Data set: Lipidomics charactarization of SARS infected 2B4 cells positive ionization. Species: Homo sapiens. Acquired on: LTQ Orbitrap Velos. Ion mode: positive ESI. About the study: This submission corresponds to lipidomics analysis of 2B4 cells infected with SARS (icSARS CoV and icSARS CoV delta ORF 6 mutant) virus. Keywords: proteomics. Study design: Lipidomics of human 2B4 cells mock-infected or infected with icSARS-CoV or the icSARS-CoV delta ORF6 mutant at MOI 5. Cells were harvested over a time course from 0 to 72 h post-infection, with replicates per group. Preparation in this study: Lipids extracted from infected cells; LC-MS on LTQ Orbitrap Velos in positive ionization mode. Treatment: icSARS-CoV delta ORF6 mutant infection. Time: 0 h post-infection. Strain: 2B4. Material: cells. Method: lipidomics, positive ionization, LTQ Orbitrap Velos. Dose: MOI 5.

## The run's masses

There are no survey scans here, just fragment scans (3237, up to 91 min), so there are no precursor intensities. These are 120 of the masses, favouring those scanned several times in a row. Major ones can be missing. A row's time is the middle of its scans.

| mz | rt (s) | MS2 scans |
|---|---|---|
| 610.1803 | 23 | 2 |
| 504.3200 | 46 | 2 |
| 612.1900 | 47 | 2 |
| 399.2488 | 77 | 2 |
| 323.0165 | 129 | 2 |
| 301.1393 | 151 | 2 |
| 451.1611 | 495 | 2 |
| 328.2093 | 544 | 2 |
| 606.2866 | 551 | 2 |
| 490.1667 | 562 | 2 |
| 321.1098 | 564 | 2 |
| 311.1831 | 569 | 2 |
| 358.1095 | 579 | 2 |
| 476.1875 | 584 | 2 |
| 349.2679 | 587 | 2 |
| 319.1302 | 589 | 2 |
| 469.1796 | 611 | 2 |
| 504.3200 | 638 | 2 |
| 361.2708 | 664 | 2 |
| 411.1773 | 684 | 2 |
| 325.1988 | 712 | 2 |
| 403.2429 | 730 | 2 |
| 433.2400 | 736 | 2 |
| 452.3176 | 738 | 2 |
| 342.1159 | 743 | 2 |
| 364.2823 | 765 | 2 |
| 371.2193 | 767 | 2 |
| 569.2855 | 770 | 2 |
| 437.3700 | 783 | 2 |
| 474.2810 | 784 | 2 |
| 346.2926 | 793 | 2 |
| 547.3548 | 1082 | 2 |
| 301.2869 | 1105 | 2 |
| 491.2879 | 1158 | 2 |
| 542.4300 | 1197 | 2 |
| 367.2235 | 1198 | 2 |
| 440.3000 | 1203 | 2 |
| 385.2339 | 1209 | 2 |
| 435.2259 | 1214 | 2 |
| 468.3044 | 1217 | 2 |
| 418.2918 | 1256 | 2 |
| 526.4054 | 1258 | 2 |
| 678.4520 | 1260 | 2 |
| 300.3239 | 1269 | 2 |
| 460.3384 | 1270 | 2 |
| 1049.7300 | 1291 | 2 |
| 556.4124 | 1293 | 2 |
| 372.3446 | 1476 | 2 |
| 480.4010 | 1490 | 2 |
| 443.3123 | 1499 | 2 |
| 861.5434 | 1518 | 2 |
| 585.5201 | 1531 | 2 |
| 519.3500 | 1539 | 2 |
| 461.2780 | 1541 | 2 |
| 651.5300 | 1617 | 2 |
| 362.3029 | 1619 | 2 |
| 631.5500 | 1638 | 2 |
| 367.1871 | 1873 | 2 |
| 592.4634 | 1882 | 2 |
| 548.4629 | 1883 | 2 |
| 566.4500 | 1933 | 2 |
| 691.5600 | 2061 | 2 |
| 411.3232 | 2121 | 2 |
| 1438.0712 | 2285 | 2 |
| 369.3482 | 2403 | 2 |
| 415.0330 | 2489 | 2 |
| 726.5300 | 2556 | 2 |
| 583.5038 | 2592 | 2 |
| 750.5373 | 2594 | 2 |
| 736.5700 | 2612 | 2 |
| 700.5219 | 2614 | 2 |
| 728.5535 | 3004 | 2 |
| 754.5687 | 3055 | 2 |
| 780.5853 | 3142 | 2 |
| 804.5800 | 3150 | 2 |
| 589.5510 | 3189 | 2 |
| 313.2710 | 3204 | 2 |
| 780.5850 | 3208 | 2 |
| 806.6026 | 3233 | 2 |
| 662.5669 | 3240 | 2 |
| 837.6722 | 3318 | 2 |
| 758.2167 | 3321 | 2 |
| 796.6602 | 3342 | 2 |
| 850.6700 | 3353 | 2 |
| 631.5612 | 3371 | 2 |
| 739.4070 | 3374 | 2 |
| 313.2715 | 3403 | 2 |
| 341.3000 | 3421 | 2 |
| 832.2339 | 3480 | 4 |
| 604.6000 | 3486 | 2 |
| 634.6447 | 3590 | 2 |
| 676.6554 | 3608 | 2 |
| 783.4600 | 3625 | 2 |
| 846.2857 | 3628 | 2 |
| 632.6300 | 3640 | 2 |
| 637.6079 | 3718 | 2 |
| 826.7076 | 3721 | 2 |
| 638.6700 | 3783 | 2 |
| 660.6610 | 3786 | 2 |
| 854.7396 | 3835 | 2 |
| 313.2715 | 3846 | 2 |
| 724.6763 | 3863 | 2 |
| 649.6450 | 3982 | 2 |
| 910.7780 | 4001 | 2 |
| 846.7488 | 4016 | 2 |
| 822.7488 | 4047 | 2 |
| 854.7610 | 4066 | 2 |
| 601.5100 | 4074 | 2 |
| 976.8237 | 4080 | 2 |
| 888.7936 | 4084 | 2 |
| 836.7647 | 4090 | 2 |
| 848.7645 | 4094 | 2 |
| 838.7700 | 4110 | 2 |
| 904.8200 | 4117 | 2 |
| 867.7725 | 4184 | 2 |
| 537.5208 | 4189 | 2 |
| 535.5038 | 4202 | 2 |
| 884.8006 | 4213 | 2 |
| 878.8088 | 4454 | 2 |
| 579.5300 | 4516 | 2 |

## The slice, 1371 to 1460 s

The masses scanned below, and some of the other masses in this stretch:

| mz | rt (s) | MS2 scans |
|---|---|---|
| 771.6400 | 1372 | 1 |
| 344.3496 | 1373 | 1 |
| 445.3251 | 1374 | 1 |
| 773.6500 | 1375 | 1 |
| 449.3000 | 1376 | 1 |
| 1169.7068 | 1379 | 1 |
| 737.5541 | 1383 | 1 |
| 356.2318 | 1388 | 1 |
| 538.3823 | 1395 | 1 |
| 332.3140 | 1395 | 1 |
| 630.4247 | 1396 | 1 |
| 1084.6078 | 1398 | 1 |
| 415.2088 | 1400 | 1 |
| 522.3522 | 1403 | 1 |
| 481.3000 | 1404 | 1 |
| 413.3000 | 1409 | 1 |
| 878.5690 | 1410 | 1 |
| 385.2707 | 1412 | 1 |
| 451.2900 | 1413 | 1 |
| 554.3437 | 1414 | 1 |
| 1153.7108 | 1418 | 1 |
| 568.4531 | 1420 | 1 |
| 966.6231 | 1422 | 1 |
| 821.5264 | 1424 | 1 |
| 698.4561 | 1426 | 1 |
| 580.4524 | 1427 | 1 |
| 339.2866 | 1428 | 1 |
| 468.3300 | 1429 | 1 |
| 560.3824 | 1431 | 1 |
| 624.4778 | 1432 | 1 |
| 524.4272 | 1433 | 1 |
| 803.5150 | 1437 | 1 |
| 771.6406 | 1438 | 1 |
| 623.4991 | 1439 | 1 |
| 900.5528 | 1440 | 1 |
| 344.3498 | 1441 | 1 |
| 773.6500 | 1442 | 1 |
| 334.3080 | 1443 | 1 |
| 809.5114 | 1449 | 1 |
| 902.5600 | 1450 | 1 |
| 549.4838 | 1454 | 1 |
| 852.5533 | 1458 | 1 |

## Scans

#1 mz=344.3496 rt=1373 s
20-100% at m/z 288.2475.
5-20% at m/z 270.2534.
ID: Ion formula probably C21H46NO2+. Much of the strong signal is not assigned to this ion.

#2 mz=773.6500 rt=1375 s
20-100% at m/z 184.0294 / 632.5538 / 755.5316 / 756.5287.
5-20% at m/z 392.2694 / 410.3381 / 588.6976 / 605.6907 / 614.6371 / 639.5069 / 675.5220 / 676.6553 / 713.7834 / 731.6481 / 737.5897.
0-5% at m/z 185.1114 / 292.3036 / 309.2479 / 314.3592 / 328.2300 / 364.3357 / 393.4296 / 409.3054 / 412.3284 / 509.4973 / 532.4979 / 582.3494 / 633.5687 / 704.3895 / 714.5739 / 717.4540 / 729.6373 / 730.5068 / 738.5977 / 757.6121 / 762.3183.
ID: The ion is C44H90N2O6P+. A better scan would help confirm this.

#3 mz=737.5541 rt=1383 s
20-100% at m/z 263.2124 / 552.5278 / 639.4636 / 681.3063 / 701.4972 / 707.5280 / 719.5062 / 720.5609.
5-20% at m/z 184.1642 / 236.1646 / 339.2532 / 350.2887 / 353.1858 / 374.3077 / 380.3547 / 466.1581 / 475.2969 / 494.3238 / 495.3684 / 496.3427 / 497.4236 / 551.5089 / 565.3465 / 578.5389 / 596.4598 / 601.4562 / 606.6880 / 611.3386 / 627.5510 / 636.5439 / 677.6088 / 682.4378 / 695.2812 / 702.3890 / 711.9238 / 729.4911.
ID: Ion formula probably C42H78N2O6P+. A better scan would help confirm this.

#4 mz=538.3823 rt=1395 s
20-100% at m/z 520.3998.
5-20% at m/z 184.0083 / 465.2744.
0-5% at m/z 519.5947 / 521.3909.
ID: The ion is C27H57NO7P+. A better scan would help confirm this. Much of the strong signal is not assigned to this ion.

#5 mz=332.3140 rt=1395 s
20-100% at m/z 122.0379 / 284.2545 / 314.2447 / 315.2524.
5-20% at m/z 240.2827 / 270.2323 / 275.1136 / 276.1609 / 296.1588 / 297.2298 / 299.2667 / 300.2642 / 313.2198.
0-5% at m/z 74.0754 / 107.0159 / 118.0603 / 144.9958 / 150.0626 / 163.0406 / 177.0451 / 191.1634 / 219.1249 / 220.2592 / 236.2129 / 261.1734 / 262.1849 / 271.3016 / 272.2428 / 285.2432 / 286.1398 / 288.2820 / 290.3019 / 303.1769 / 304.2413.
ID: Ion formula probably C19H42NO3+. A better scan would help confirm this.

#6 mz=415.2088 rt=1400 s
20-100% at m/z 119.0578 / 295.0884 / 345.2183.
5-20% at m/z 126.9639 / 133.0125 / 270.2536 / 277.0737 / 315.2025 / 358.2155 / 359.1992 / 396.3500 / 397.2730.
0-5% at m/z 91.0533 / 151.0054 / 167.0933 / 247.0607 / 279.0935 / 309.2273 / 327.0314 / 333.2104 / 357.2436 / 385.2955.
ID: Ion formula probably C24H31O6+. A better scan would help confirm this. Much of the strong signal is not assigned to this ion.

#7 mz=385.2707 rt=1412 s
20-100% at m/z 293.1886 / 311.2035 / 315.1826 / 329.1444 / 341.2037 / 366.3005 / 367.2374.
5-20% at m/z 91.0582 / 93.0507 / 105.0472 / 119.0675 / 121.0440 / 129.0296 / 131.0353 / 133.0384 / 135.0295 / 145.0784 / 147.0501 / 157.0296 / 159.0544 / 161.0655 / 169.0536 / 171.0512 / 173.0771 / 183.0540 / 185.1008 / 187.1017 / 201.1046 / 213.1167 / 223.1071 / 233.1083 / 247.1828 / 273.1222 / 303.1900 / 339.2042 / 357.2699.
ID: Small ions: 135.0295 C5H3N4O+.

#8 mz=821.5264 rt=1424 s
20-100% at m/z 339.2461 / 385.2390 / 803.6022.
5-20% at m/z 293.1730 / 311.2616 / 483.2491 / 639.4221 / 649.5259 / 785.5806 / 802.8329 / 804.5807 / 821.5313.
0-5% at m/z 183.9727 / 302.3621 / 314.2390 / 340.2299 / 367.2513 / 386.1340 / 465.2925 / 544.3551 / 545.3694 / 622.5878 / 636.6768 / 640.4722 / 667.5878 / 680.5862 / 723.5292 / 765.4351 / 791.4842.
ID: Ion formula probably C46H78O10P+. A better scan would help confirm this.

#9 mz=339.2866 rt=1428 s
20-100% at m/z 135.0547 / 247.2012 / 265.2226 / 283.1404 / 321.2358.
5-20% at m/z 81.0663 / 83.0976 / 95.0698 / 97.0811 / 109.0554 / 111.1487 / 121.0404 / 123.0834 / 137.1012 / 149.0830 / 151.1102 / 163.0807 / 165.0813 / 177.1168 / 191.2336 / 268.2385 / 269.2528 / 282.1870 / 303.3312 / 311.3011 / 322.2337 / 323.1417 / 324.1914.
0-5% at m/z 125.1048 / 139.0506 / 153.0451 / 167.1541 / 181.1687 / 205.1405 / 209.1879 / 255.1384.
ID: The ion is C21H39O3+. A better scan would help confirm this. Much of the strong signal is not assigned to this ion.

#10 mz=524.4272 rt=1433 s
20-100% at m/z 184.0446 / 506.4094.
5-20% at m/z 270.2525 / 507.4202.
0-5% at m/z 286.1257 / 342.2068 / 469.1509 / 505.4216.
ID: Ion formula probably C31H58NO5+. A better scan would help confirm this.

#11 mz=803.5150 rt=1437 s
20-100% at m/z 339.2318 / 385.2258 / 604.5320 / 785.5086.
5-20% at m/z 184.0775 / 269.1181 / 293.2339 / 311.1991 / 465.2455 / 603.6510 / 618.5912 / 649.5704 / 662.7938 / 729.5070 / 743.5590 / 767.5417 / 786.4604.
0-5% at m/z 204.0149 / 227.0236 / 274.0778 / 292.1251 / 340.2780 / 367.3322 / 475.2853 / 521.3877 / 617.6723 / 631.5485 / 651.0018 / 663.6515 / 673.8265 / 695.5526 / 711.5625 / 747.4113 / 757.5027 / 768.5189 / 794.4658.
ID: Ion formula probably C46H76O9P+. A better scan would help confirm this.

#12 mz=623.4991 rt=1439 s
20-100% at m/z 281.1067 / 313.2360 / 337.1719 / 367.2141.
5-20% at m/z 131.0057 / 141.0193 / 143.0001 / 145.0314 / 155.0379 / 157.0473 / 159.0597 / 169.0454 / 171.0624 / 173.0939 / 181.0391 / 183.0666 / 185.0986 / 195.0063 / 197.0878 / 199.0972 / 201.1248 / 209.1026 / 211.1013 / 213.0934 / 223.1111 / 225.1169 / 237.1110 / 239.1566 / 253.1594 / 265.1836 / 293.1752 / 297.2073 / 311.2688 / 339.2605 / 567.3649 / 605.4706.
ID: The ion is C41H67O4+. A better scan would help confirm this. Much of the strong signal is not assigned to this ion.

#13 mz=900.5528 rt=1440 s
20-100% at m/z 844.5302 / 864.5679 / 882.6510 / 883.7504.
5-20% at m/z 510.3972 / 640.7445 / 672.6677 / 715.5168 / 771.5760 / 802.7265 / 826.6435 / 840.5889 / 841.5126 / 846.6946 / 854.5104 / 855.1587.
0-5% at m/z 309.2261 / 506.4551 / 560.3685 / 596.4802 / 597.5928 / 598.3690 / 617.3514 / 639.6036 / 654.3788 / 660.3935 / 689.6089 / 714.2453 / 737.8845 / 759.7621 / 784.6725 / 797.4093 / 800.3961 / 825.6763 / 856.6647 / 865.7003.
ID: Ion formula probably C47H83NO13P+. This ion alone may not settle the call.

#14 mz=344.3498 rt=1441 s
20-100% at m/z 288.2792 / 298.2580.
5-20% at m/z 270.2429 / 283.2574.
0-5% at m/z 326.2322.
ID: Ion formula probably C21H46NO2+. A better scan would help confirm this. Much of the strong signal is not assigned to this ion.

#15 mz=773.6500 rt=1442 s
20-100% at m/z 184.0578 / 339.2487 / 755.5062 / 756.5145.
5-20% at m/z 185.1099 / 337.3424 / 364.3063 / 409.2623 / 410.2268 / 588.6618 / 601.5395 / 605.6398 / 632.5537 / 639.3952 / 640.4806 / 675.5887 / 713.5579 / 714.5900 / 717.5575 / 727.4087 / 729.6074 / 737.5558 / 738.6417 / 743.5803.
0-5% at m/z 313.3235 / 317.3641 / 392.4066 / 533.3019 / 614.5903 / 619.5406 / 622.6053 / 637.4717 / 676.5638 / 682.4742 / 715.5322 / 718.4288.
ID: Ion formula probably C44H90N2O6P+. A better scan would help confirm this. Much of the strong signal is not assigned to this ion.

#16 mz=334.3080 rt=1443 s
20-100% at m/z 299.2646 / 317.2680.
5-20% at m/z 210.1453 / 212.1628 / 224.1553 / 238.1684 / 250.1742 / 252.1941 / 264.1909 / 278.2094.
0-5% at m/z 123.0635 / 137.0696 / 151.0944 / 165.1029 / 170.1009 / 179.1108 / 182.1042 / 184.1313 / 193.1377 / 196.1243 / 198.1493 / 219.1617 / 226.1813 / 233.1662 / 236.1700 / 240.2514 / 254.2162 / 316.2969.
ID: The ion is C22H40NO+. Much of the strong signal is not assigned to this ion.

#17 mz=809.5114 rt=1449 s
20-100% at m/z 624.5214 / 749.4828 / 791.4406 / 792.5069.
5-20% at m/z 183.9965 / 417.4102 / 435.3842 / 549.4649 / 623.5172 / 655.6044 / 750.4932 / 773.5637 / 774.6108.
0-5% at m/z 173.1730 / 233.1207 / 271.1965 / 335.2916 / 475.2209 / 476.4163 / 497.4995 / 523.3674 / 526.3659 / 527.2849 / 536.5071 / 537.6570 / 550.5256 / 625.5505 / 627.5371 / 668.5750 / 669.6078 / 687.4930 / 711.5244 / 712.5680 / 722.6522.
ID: Tentatively the lipid PI 32:1 (C41H77O13P, [M+H]+). A better scan would help confirm this.
Assigned peaks:
  549.4649 C38H61O2+
  792.5069 C41H77O12P+•

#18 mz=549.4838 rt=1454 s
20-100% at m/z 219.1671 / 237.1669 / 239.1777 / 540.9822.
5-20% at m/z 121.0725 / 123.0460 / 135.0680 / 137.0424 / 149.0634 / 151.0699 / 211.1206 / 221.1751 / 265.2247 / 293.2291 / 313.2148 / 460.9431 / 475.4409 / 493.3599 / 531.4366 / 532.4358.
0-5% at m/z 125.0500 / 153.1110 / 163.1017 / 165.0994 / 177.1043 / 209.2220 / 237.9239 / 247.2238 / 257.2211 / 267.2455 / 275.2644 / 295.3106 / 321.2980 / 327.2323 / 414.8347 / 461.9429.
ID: The ion is C35H65O4+. A better scan would help confirm this.

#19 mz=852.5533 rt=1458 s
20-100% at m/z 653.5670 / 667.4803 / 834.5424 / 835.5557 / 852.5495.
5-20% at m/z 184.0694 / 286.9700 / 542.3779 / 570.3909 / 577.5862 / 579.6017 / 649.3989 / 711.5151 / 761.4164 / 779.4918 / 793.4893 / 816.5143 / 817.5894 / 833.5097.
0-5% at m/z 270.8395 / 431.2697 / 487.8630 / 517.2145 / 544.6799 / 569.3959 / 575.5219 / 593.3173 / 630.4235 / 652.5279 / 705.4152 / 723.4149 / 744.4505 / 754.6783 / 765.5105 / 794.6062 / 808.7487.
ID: Ion formula probably C43H83NO13P+. A better scan would help confirm this.
Assigned peaks:
  542.3779 C26H57NO8P+
  577.5862 C39H77O2+
  579.6017 C39H79O2+
  653.5670 C40H77O6+
  834.5424 C43H81NO12P+
  852.5495 precursor

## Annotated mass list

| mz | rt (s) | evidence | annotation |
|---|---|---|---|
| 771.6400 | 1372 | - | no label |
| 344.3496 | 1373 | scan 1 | tentatively C21H46NO2+ (the spectrum may be mixed) |
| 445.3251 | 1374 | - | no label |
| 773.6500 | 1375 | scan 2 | probably C44H90N2O6P+ |
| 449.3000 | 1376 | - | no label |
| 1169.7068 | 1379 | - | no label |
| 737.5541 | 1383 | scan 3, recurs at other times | tentatively C42H78N2O6P+ (perhaps background, or a peak's tail) |
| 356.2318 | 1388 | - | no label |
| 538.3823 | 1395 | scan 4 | probably C27H57NO7P+ (the spectrum may be mixed) |
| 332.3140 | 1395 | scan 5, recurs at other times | tentatively C19H42NO3+ (perhaps background, or a peak's tail) |
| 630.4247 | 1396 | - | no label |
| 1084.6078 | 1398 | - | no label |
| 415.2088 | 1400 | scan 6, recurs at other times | tentatively C24H31O6+ (the spectrum may be mixed) (perhaps background, or a peak's tail) |
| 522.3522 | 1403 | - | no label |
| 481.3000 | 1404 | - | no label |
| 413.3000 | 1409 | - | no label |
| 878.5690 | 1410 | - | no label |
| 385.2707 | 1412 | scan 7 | no label |
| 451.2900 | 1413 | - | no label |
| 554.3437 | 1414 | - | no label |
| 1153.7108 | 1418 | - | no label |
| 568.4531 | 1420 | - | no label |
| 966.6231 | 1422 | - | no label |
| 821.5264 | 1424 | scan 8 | tentatively C46H78O10P+ |
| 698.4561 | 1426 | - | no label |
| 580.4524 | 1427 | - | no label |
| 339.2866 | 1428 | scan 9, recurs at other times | probably C21H39O3+ (the spectrum may be mixed) (perhaps background, or a peak's tail) |
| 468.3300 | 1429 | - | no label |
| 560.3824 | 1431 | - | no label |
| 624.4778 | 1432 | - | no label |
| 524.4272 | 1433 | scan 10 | tentatively C31H58NO5+ |
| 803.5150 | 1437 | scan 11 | tentatively C46H76O9P+ |
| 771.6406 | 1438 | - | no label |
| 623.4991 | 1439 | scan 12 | probably C41H67O4+ (the spectrum may be mixed) |
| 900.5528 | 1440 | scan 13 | tentatively C47H83NO13P+ |
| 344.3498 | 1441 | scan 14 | tentatively C21H46NO2+ (the spectrum may be mixed) |
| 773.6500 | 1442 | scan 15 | tentatively C44H90N2O6P+ (the spectrum may be mixed) |
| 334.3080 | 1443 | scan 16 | probably C22H40NO+ (the spectrum may be mixed) |
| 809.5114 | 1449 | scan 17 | tentatively PI 32:1, C41H77O13P [M+H]+ |
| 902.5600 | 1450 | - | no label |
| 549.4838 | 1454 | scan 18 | probably C35H65O4+ |
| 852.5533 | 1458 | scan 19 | tentatively C43H83NO13P+ |